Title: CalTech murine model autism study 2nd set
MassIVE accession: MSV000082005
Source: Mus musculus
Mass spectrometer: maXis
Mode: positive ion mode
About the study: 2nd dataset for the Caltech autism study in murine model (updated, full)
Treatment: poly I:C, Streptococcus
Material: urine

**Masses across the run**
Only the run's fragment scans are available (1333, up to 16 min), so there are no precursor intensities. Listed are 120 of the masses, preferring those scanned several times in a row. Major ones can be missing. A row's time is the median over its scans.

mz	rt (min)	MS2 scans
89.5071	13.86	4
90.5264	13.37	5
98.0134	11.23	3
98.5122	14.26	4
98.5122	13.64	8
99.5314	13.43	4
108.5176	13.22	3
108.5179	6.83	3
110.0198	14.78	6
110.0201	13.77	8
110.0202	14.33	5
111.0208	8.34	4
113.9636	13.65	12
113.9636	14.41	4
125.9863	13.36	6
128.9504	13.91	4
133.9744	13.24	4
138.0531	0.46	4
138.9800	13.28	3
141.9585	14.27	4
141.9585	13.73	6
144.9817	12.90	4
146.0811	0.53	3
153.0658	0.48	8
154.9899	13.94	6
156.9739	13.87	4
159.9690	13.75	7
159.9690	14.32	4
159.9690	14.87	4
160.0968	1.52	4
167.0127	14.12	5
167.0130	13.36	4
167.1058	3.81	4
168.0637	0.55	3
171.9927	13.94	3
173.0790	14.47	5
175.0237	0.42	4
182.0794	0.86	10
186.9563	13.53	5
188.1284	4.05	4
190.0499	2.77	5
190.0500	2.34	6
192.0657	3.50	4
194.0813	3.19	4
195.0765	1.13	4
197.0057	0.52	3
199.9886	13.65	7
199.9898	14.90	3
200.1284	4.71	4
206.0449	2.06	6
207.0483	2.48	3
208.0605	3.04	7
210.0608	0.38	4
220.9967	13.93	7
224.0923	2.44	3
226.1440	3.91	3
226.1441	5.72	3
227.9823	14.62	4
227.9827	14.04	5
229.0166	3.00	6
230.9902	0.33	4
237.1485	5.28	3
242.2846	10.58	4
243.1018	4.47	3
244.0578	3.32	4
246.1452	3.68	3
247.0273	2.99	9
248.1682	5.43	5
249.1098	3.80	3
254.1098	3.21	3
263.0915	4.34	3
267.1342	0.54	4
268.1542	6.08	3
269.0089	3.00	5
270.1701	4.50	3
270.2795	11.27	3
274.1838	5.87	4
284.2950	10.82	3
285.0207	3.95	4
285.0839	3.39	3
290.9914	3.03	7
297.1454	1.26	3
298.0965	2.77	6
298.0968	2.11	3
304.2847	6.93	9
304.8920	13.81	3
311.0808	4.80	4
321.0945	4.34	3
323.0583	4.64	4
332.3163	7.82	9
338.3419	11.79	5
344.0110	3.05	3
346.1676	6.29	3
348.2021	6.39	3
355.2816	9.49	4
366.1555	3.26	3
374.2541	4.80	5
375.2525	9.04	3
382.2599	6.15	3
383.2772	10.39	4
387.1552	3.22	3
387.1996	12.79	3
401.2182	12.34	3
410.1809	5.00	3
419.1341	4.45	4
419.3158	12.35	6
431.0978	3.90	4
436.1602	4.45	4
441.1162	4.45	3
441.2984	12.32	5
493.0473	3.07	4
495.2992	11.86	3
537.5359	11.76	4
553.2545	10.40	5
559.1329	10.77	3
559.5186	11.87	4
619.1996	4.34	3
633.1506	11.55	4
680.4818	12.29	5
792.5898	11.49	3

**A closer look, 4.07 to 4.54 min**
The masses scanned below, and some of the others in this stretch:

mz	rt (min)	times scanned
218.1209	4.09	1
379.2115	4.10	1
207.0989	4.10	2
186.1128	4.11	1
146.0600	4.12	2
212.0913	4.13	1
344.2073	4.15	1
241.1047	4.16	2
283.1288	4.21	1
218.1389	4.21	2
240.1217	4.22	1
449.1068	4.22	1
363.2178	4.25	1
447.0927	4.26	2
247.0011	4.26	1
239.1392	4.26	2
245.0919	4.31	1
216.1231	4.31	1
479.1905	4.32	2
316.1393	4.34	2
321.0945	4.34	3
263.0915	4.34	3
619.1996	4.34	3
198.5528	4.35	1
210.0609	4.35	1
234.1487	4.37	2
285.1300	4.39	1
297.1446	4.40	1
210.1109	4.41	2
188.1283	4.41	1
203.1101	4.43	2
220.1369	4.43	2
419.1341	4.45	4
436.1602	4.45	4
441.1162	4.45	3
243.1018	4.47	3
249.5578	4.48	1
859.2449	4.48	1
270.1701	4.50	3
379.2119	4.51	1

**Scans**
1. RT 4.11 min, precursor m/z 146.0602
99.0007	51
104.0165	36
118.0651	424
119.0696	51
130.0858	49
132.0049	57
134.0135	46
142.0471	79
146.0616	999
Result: Composition C9H8NO+; not identified further.
Peak assignments:
- 146.0616 = C9H8NO+ (precursor)
- 118.0651 = C8H8N+ loss of CO

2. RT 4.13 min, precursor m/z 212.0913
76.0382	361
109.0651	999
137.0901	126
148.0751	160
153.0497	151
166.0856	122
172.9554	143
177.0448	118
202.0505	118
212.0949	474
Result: Best ion formula, uncertain: C10H14NO4+.
Peak assignments:
- 166.0856 = C9H12NO2+ loss of CH2O2
- 148.0751 = C9H10NO+ loss of CH2O2 + H2O
- 109.0651 = C7H9O+
- 76.0382 = C2H6NO2+

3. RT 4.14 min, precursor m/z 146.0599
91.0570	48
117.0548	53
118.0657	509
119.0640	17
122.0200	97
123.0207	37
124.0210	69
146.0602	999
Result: Composition C9H8NO+; not identified further. Likely class: Indoles and derivatives. This scan alone may not settle the call.
Peak assignments:
- 146.0602 = C9H8NO+ (precursor)
- 118.0657 = C8H8N+ loss of CO

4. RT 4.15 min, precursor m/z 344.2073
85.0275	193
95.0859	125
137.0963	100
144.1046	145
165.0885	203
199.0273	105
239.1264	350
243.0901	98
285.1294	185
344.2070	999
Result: Best ion formula, uncertain: C17H30NO6+.

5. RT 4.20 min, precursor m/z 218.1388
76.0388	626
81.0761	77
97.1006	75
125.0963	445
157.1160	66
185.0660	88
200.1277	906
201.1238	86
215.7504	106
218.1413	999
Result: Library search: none. Candidate ion formulas, none certain: C10H20NO4+ 0.93. Top candidate: [M+H]+ of C10H19NO4. Assuming C10H20NO4+: assigned ions: 200.1277 C10H18NO3+, 125.0963 C8H13O+, 97.1006 C7H13+, 76.0388 C2H6NO2+. Precursor loses H2O to 200.1277.

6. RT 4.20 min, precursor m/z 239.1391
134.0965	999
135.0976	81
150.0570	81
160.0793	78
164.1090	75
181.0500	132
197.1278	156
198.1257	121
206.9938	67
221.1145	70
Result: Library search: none. Candidate ion formulas, none certain: C12H19N2O3+ 0.17. Precursor loses C2H2O to 197.1278.

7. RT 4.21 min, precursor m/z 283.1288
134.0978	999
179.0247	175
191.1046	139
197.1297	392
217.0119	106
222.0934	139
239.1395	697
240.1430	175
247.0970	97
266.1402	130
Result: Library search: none. Candidate ion formulas, none certain: C13H19N2O5+ 0.12. Precursor loses CO2 to 239.1395, C3H2O3 to 197.1297.

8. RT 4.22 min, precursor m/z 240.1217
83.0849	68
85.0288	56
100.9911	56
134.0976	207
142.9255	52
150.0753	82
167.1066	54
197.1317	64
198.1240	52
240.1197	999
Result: Composition C10H19NNaO4+; not identified further. This ion alone may not settle the call.

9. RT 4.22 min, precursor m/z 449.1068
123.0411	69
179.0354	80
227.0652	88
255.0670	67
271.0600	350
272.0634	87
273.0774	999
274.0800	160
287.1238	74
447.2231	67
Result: Composition C21H21O11+; not identified further.
Peak assignments:
- 273.0774 = C15H13O5+
- 271.0600 = C15H11O5+
- 255.0670 = C15H11O4+
- 179.0354 = C9H7O4+

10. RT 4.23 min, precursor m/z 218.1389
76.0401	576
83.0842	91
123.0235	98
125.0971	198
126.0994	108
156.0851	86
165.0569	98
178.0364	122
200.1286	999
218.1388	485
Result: Composition C10H20NO4+; not identified further. This scan alone may not settle the call.
Peak assignments:
- 218.1388 = C10H20NO4+ (precursor)
- 200.1286 = C10H18NO3+ loss of H2O
- 125.0971 = C8H13O+ loss of C2H7NO3
- 76.0401 = C2H6NO2+

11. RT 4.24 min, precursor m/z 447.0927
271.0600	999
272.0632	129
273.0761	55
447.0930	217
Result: Likely formula C21H18O11 ([M+H]+, ion C21H19O11+). Likely class: Isoflavonoids.
Candidates for C21H18O11 [M+H]+, with the chance of each:
- O=C(O)C1OC(Oc2cc(O)c3c(=O)c(-c4ccc(O)cc4)coc3c2)C(O)C(O)C1O, p=16%
- none of these, p=84%
Peak assignments:
- 447.0930 = C21H19O11+ (precursor)
- 273.0761 = C15H13O5+
- 271.0600 = C15H11O5+

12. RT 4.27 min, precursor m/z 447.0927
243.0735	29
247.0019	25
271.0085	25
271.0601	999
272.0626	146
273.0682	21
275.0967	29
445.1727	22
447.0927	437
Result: Likely formula C21H18O11 ([M+H]+, ion C21H19O11+).
Candidates for C21H18O11 [M+H]+, with the chance of each:
- O=C(O)C1OC(Oc2cc(O)c3c(=O)c(-c4ccc(O)cc4)coc3c2)C(O)C(O)C1O, p=16%
- none of these, p=84%
Peak assignments:
- 447.0927 = C21H19O11+ (precursor)
- 271.0601 = C15H11O5+

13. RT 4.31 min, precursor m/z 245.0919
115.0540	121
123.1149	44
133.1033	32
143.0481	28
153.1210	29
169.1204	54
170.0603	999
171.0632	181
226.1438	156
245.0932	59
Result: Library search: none. Candidate ion formulas, none certain: C13H13N2O3+ 0.34. Precursor loses C2H5NO2 to 170.0603.

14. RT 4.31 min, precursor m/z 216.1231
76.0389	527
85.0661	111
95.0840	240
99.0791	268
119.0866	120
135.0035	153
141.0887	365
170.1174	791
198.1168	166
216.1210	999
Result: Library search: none. No confident formula. Precursor loses CH2O2 to 170.1174.

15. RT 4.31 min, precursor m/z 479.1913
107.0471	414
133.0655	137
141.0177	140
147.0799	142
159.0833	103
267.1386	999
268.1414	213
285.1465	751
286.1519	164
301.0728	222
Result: Likely formula C24H30O10 ([M+H]+, ion C24H31O10+).

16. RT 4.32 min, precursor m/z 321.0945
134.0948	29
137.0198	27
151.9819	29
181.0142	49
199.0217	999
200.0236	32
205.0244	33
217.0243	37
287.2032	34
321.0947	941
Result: Likely formula C14H18O7 ([M+Na]+, ion C14H18NaO7+). Likely class: Organooxygen compounds.
Candidates for C14H18O7 [M+Na]+, with the chance of each:
- 2-Phenylethanol glucuronide, O=C(O)C1OC(OCCc2ccccc2)C(O)C(O)C1O, p=14%
- Cc1ccc(OC2OC(C(=O)O)C(O)C(O)C2O)cc1C, p=8%
- 4-ethylphenol glucuronide, CCc1ccc(OC2OC(C(=O)O)C(O)C(O)C2O)cc1, p=5%
- 3,4,5-trihydroxy-6-(1-phenylethoxy)oxane-2-carboxylic acid, CC(OC1OC(C(=O)O)C(O)C(O)C1O)c1ccccc1, p=4%
- none of these, p=69%
Peak assignments:
- 321.0947 = C14H18NaO7+ (precursor)
- 199.0217 = C6H8NaO6+
- 181.0142 = C8H5O5+

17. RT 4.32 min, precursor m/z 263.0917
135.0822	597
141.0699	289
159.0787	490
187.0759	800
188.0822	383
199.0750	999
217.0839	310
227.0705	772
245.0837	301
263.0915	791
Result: Best ion formula, uncertain: C14H15O5+. This scan alone may not settle the call.
Peak assignments:
- 263.0915 = C14H15O5+ (precursor)
- 227.0705 = C14H11O3+ loss of 2 H2O
- 199.0750 = C13H11O2+ loss of CH2O2 + H2O
- 187.0759 = C12H11O2+ loss of C2H4O3
- 141.0699 = C11H9+

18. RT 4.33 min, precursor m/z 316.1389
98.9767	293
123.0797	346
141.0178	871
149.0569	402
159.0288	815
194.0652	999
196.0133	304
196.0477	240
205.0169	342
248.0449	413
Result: Comes out with scan 16, and together they fit one molecule, C14H18O7, as [M+Na]+ there and [M+NH4]+ here. The ion is then C14H22NO7+.

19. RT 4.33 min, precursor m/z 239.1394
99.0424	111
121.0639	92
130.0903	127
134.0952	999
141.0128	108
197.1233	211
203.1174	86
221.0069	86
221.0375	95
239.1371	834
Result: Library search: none. Candidate ion formulas, none certain: C12H19N2O3+ 0.65. Top candidate: [M+H]+ of C12H18N2O3. Assuming C12H19N2O3+: assigned ions: 203.1174 C12H15N2O+, 121.0639 C8H9O+.

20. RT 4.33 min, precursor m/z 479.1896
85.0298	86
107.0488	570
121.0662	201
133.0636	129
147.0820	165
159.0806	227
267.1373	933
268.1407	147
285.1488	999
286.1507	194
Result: Likely formula C24H30O10 ([M+H]+, ion C24H31O10+). Likely class: Lignan glycosides.
Candidates for C24H30O10 [M+H]+, with the chance of each:
- Enterodiol glucuronide, O=C(O)C1OC(Oc2cccc(CC(CO)C(CO)Cc3cccc(O)c3)c2)C(O)C(O)C1O, p=15%
- none of these, p=85%
Peak assignments:
- 285.1488 = C18H21O3+
- 267.1373 = C18H19O2+
- 159.0806 = C11H11O+
- 121.0662 = C8H9O+
- 107.0488 = C7H7O+

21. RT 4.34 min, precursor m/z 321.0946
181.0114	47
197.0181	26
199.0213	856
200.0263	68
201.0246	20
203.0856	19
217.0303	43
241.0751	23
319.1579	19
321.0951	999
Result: Likely formula C14H18O7 ([M+Na]+, ion C14H18NaO7+). This scan alone may not settle the call.
Candidates for C14H18O7 [M+Na]+, with the chance of each:
- 2-Phenylethanol glucuronide, O=C(O)C1OC(OCCc2ccccc2)C(O)C(O)C1O, p=10%
- Cc1ccc(OC2OC(C(=O)O)C(O)C(O)C2O)cc1C, p=6%
- 4-ethylphenol glucuronide, CCc1ccc(OC2OC(C(=O)O)C(O)C(O)C2O)cc1, p=4%
- 3,4,5-trihydroxy-6-(1-phenylethoxy)oxane-2-carboxylic acid, CC(OC1OC(C(=O)O)C(O)C(O)C1O)c1ccccc1, p=3%
- none of these, p=77%
Peak assignments:
- 321.0951 = C14H18NaO7+ (precursor)
- 199.0213 = C6H8NaO6+
- 181.0114 = C6H6NaO5+

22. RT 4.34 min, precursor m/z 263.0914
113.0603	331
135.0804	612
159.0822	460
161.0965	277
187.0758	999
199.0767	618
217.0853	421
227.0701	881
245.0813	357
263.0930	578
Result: Best ion formula, uncertain: C14H15O5+. This scan alone may not settle the call.
Peak assignments:
- 263.0930 = C14H15O5+ (precursor)
- 245.0813 = C14H13O4+ loss of H2O
- 227.0701 = C14H11O3+ loss of 2 H2O
- 217.0853 = C13H13O3+ loss of CH2O2
- 199.0767 = C13H11O2+ loss of CH2O2 + H2O
- 187.0758 = C12H11O2+ loss of C2H4O3
- 161.0965 = C11H13O+
- 135.0804 = C9H11O+
- 113.0603 = C6H9O2+

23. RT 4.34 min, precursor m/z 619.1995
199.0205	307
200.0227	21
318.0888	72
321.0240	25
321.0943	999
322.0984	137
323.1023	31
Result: Elutes with scan 16, and together they fit one molecule, C14H18O7, as [M+Na]+ there and [2M+Na]+ here. The ion is then C28H36NaO14+.
Peak assignments:
- 321.0943 = C14H18NaO7+
- 199.0205 = C6H8NaO6+

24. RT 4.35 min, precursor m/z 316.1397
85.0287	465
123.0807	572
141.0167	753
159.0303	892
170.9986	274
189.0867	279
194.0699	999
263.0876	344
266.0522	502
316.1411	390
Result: Appears at about the same time as scan 16, and the two masses fit one molecule, C14H18O7, as [M+Na]+ there and [M+NH4]+ here. The ion is then C14H22NO7+.

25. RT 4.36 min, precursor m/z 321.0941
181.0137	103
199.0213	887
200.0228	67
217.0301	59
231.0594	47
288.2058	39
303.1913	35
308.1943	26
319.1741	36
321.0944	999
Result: Best ion formula, uncertain: C14H18NaO7+. Likely class: Organooxygen compounds.
Candidates for C14H18O7 [M+Na]+, with the chance of each:
- 2-Phenylethanol glucuronide, O=C(O)C1OC(OCCc2ccccc2)C(O)C(O)C1O, p=13%
- Cc1ccc(OC2OC(C(=O)O)C(O)C(O)C2O)cc1C, p=6%
- 4-ethylphenol glucuronide, CCc1ccc(OC2OC(C(=O)O)C(O)C(O)C2O)cc1, p=5%
- 3,4,5-trihydroxy-6-(1-phenylethoxy)oxane-2-carboxylic acid, CC(OC1OC(C(=O)O)C(O)C(O)C1O)c1ccccc1, p=4%
- none of these, p=72%
Peak assignments:
- 321.0944 = C14H18NaO7+ (precursor)
- 199.0213 = C6H8NaO6+
- 181.0137 = C8H5O5+

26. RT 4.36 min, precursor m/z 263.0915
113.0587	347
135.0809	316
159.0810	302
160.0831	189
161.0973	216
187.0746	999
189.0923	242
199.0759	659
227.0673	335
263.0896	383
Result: Best ion formula, uncertain: C14H15O5+. This scan alone may not settle the call.
Peak assignments:
- 263.0896 = C14H15O5+ (precursor)
- 199.0759 = C13H11O2+ loss of CH2O2 + H2O
- 189.0923 = C12H13O2+ loss of C2H2O3
- 187.0746 = C12H11O2+ loss of C2H4O3
- 161.0973 = C11H13O+
- 159.0810 = C11H11O+
- 135.0809 = C9H11O+
- 113.0587 = C6H9O2+

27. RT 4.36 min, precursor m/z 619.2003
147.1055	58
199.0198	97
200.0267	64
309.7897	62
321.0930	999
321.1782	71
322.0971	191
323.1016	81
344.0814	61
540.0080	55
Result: Comes out with scan 16, and the two masses fit one molecule, C14H18O7, as [M+Na]+ there and [2M+Na]+ here. So this ion is probably C28H36NaO14+.

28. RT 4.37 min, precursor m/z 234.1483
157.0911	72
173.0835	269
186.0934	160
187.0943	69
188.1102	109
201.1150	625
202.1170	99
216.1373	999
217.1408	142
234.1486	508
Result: Composition C14H20NO2+; not identified further. This scan alone may not settle the call.
Peak assignments:
- 234.1486 = C14H20NO2+ (precursor)
- 216.1373 = C14H18NO+ loss of H2O
- 201.1150 = C13H15NO+•
- 173.0835 = C11H11NO+•

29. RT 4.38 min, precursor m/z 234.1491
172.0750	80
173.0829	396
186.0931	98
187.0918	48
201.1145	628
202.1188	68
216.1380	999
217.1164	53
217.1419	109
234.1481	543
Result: Composition C14H20NO2+; not identified further. This scan alone may not settle the call.
Peak assignments:
- 234.1481 = C14H20NO2+ (precursor)
- 216.1380 = C14H18NO+ loss of H2O
- 201.1145 = C13H15NO+•
- 186.0931 = C12H12NO+
- 173.0829 = C11H11NO+•
- 172.0750 = C11H10NO+

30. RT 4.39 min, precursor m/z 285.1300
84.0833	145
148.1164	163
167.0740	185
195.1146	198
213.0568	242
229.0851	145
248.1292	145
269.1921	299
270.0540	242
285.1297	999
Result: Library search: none. No confident formula.

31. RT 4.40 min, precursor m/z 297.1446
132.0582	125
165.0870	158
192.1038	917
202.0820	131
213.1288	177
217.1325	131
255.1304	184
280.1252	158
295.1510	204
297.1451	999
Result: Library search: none. No confident formula.

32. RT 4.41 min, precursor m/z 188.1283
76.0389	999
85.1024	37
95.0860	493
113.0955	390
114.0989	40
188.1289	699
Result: Likely formula C9H17NO3 ([M+H]+, ion C9H18NO3+). Likely class: Carboxylic acids and derivatives.
Candidates for C9H17NO3 [M+H]+, with the chance of each:
- N-Heptanoylglycine, CCCCCCC(=O)NCC(=O)O, p=8%
- 4-methylhexanoylglycine, CCC(C)CCC(=O)NCC(=O)O, p=3%
- none of these, p=89%
Peak assignments:
- 188.1289 = C9H18NO3+ (precursor)
- 113.0955 = C7H13O+ loss of C2H5NO2
- 95.0860 = C7H11+ loss of C2H7NO3
- 76.0389 = C2H6NO2+

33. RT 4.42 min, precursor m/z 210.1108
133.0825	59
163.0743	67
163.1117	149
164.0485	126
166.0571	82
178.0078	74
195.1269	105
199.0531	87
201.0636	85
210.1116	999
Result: Appears at about the same time as scan 32, and together they fit one molecule, C9H17NO3, as [M+H]+ there and [M+Na]+ here. So this ion is probably C9H17NNaO3+.

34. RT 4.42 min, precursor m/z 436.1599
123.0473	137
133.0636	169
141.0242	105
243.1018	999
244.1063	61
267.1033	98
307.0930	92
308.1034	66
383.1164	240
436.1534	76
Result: Likely formula C21H22O9 ([M+NH4]+, ion C21H26NO9+).
Peak assignments:
- 267.1033 = C17H15O3+
- 243.1018 = C15H15O3+

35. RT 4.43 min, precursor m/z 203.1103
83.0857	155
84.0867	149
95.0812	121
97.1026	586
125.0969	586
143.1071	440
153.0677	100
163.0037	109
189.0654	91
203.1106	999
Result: Best ion formula, uncertain: C10H19O2S+. This scan alone may not settle the call.

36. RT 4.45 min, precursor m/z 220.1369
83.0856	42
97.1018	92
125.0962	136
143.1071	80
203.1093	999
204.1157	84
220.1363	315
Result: Best ion formula, uncertain: C10H22NO2S+. This ion alone may not settle the call.
Peak assignments:
- 220.1363 = C10H22NO2S+ (precursor)
- 203.1093 = C10H19O2S+ loss of NH3
- 143.1071 = C8H15O2+ loss of C2H7NS
- 125.0962 = C8H13O+
- 97.1018 = C7H13+
- 83.0856 = C6H11+

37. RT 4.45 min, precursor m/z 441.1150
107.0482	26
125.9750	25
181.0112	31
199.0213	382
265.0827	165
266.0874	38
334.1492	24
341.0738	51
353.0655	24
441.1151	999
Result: Comes out with scan 34, and together they fit one molecule, C21H22O9, as [M+NH4]+ there and [M+Na]+ here. That would make the ion C21H22NaO9+.
Peak assignments:
- 441.1151 = C21H22NaO9+ (precursor)
- 265.0827 = C15H14NaO3+
- 199.0213 = C6H8NaO6+
- 181.0112 = C6H6NaO5+

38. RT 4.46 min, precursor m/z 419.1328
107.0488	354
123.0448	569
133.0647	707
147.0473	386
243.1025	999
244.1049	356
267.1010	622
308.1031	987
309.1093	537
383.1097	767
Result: Comes out with scan 34, and together they fit one molecule, C21H22O9, as [M+NH4]+ there and [M+H]+ here. That would make the ion C21H23O9+.
Candidates for C21H22O9 [M+H]+, with the chance of each:
- Equol 7-O-glucuronide, O=C(O)C1OC(Oc2ccc3c(c2)OCC(c2ccc(O)cc2)C3)C(O)C(O)C1O, p=18%
- Equol 4'-O-glucuronide, O=C(O)C1OC(Oc2ccc(C3COc4cc(O)ccc4C3)cc2)C(O)C(O)C1O, p=3%
- none of these, p=79%
Peak assignments:
- 308.1031 = C19H16O4+•
- 267.1010 = C17H15O3+
- 243.1025 = C15H15O3+
- 133.0647 = C9H9O+
- 123.0448 = C7H7O2+
- 107.0488 = C7H7O+

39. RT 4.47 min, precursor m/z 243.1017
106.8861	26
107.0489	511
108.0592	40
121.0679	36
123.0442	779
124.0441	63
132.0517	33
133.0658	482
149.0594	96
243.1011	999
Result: Neutral formula C15H14O3 ([M+H]+); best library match Equol, SMILES c1cc(C2COc3cc(O)ccc3C2)ccc1O. Class: Phenylpropanoids and polyketides / Isoflavonoids.
Peak assignments:
- 243.1011 = C15H15O3+ (precursor)
- 149.0594 = C9H9O2+ from *C1COc2cc(O)ccc2C1
- 133.0658 = C9H9O+
- 123.0442 = C7H7O2+
- 107.0489 = C7H7O+ hydroxybenzyl

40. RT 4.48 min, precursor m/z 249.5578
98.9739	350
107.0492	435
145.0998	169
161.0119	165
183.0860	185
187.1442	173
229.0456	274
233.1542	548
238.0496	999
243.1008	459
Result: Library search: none. No confident formula.

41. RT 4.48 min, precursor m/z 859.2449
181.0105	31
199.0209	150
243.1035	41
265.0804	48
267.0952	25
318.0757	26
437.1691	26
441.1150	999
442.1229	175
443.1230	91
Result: Appears at about the same time as scan 34, and the two masses fit one molecule, C21H22O9, as [M+NH4]+ there and [2M+Na]+ here. So this ion is probably C42H44NaO18+.
Peak assignments:
- 243.1035 = C15H15O3+
- 199.0209 = C6H8NaO6+

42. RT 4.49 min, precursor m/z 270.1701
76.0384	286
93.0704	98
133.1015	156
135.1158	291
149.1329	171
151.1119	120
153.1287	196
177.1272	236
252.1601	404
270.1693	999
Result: Likely formula C14H23NO4 ([M+H]+, ion C14H24NO4+). Likely class: Carboxylic acids and derivatives.
Peak assignments:
- 270.1693 = C14H24NO4+ (precursor)
- 252.1601 = C14H22NO3+ loss of H2O
- 177.1272 = C12H17O+ loss of C2H7NO3
- 153.1287 = C10H17O+
- 151.1119 = C10H15O+
- 149.1329 = C11H17+
- 135.1158 = C10H15+
- 133.1015 = C10H13+
- 93.0704 = C7H9+
- 76.0384 = C2H6NO2+

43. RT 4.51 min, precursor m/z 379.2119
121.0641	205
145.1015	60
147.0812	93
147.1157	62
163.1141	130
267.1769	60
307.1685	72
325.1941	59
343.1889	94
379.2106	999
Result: Best ion formula, uncertain: C21H31O6+. This scan alone may not settle the call.

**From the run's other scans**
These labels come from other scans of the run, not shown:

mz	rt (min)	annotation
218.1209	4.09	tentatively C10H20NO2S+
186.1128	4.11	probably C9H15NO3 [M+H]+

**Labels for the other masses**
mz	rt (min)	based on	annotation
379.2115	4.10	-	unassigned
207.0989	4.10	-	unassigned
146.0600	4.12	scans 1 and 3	C9H8NO+
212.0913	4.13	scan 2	tentatively C10H14NO4+
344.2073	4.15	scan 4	tentatively C17H30NO6+
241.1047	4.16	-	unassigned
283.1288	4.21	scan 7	unassigned
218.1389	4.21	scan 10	probably C10H20NO4+
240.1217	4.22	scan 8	probably C10H19NNaO4+
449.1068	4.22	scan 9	C21H21O11+
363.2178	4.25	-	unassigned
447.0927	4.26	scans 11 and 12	probably C21H18O11 [M+H]+
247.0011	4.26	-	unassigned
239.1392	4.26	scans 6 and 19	unassigned
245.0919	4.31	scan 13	unassigned
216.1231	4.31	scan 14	unassigned
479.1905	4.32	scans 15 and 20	probably C24H30O10 [M+H]+
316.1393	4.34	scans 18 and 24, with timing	probably [M+NH4]+ of the molecule that gives 321.0945 (C14H18O7)
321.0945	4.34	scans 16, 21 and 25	probably C14H18O7 [M+Na]+
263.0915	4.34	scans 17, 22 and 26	tentatively C14H15O5+
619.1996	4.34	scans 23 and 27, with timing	probably [2M+Na]+ of the molecule that gives 321.0945 (C14H18O7)
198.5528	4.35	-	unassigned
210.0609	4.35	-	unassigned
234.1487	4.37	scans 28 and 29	probably C14H20NO2+
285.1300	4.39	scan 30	unassigned
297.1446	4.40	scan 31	unassigned
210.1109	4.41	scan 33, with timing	probably [M+Na]+ of the molecule that gives 188.1283 (C9H17NO3)
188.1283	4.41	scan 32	probably C9H17NO3 [M+H]+
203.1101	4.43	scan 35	tentatively C10H19O2S+
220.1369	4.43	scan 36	tentatively C10H22NO2S+
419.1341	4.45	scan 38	probably C21H22O9 [M+H]+
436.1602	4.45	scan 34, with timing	probably [M+NH4]+ of the molecule that gives 419.1341 (C21H22O9)
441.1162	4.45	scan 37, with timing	probably [M+Na]+ of the molecule that gives 419.1341 (C21H22O9)
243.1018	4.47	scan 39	putatively Equol, C15H14O3 [M+H]+
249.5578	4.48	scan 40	unassigned
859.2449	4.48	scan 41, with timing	probably [2M+Na]+ of the molecule that gives 419.1341 (C21H22O9)
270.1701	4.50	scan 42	probably C14H23NO4 [M+H]+
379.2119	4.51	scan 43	tentatively C21H31O6+

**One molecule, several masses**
- At 4.34 min, 3 masses probably come from one molecule, C14H18O7: 321.0945 [M+Na]+, 316.1393 [M+NH4]+ and 619.1996 [2M+Na]+.
- At 4.41 min, 2 masses probably come from one molecule, C9H17NO3: 188.1283 [M+H]+ and 210.1109 [M+Na]+.
- At 4.45 min, 4 masses probably come from one molecule, C21H22O9: 419.1341 [M+H]+, 441.1162 [M+Na]+, 436.1602 [M+NH4]+ and 859.2449 [2M+Na]+.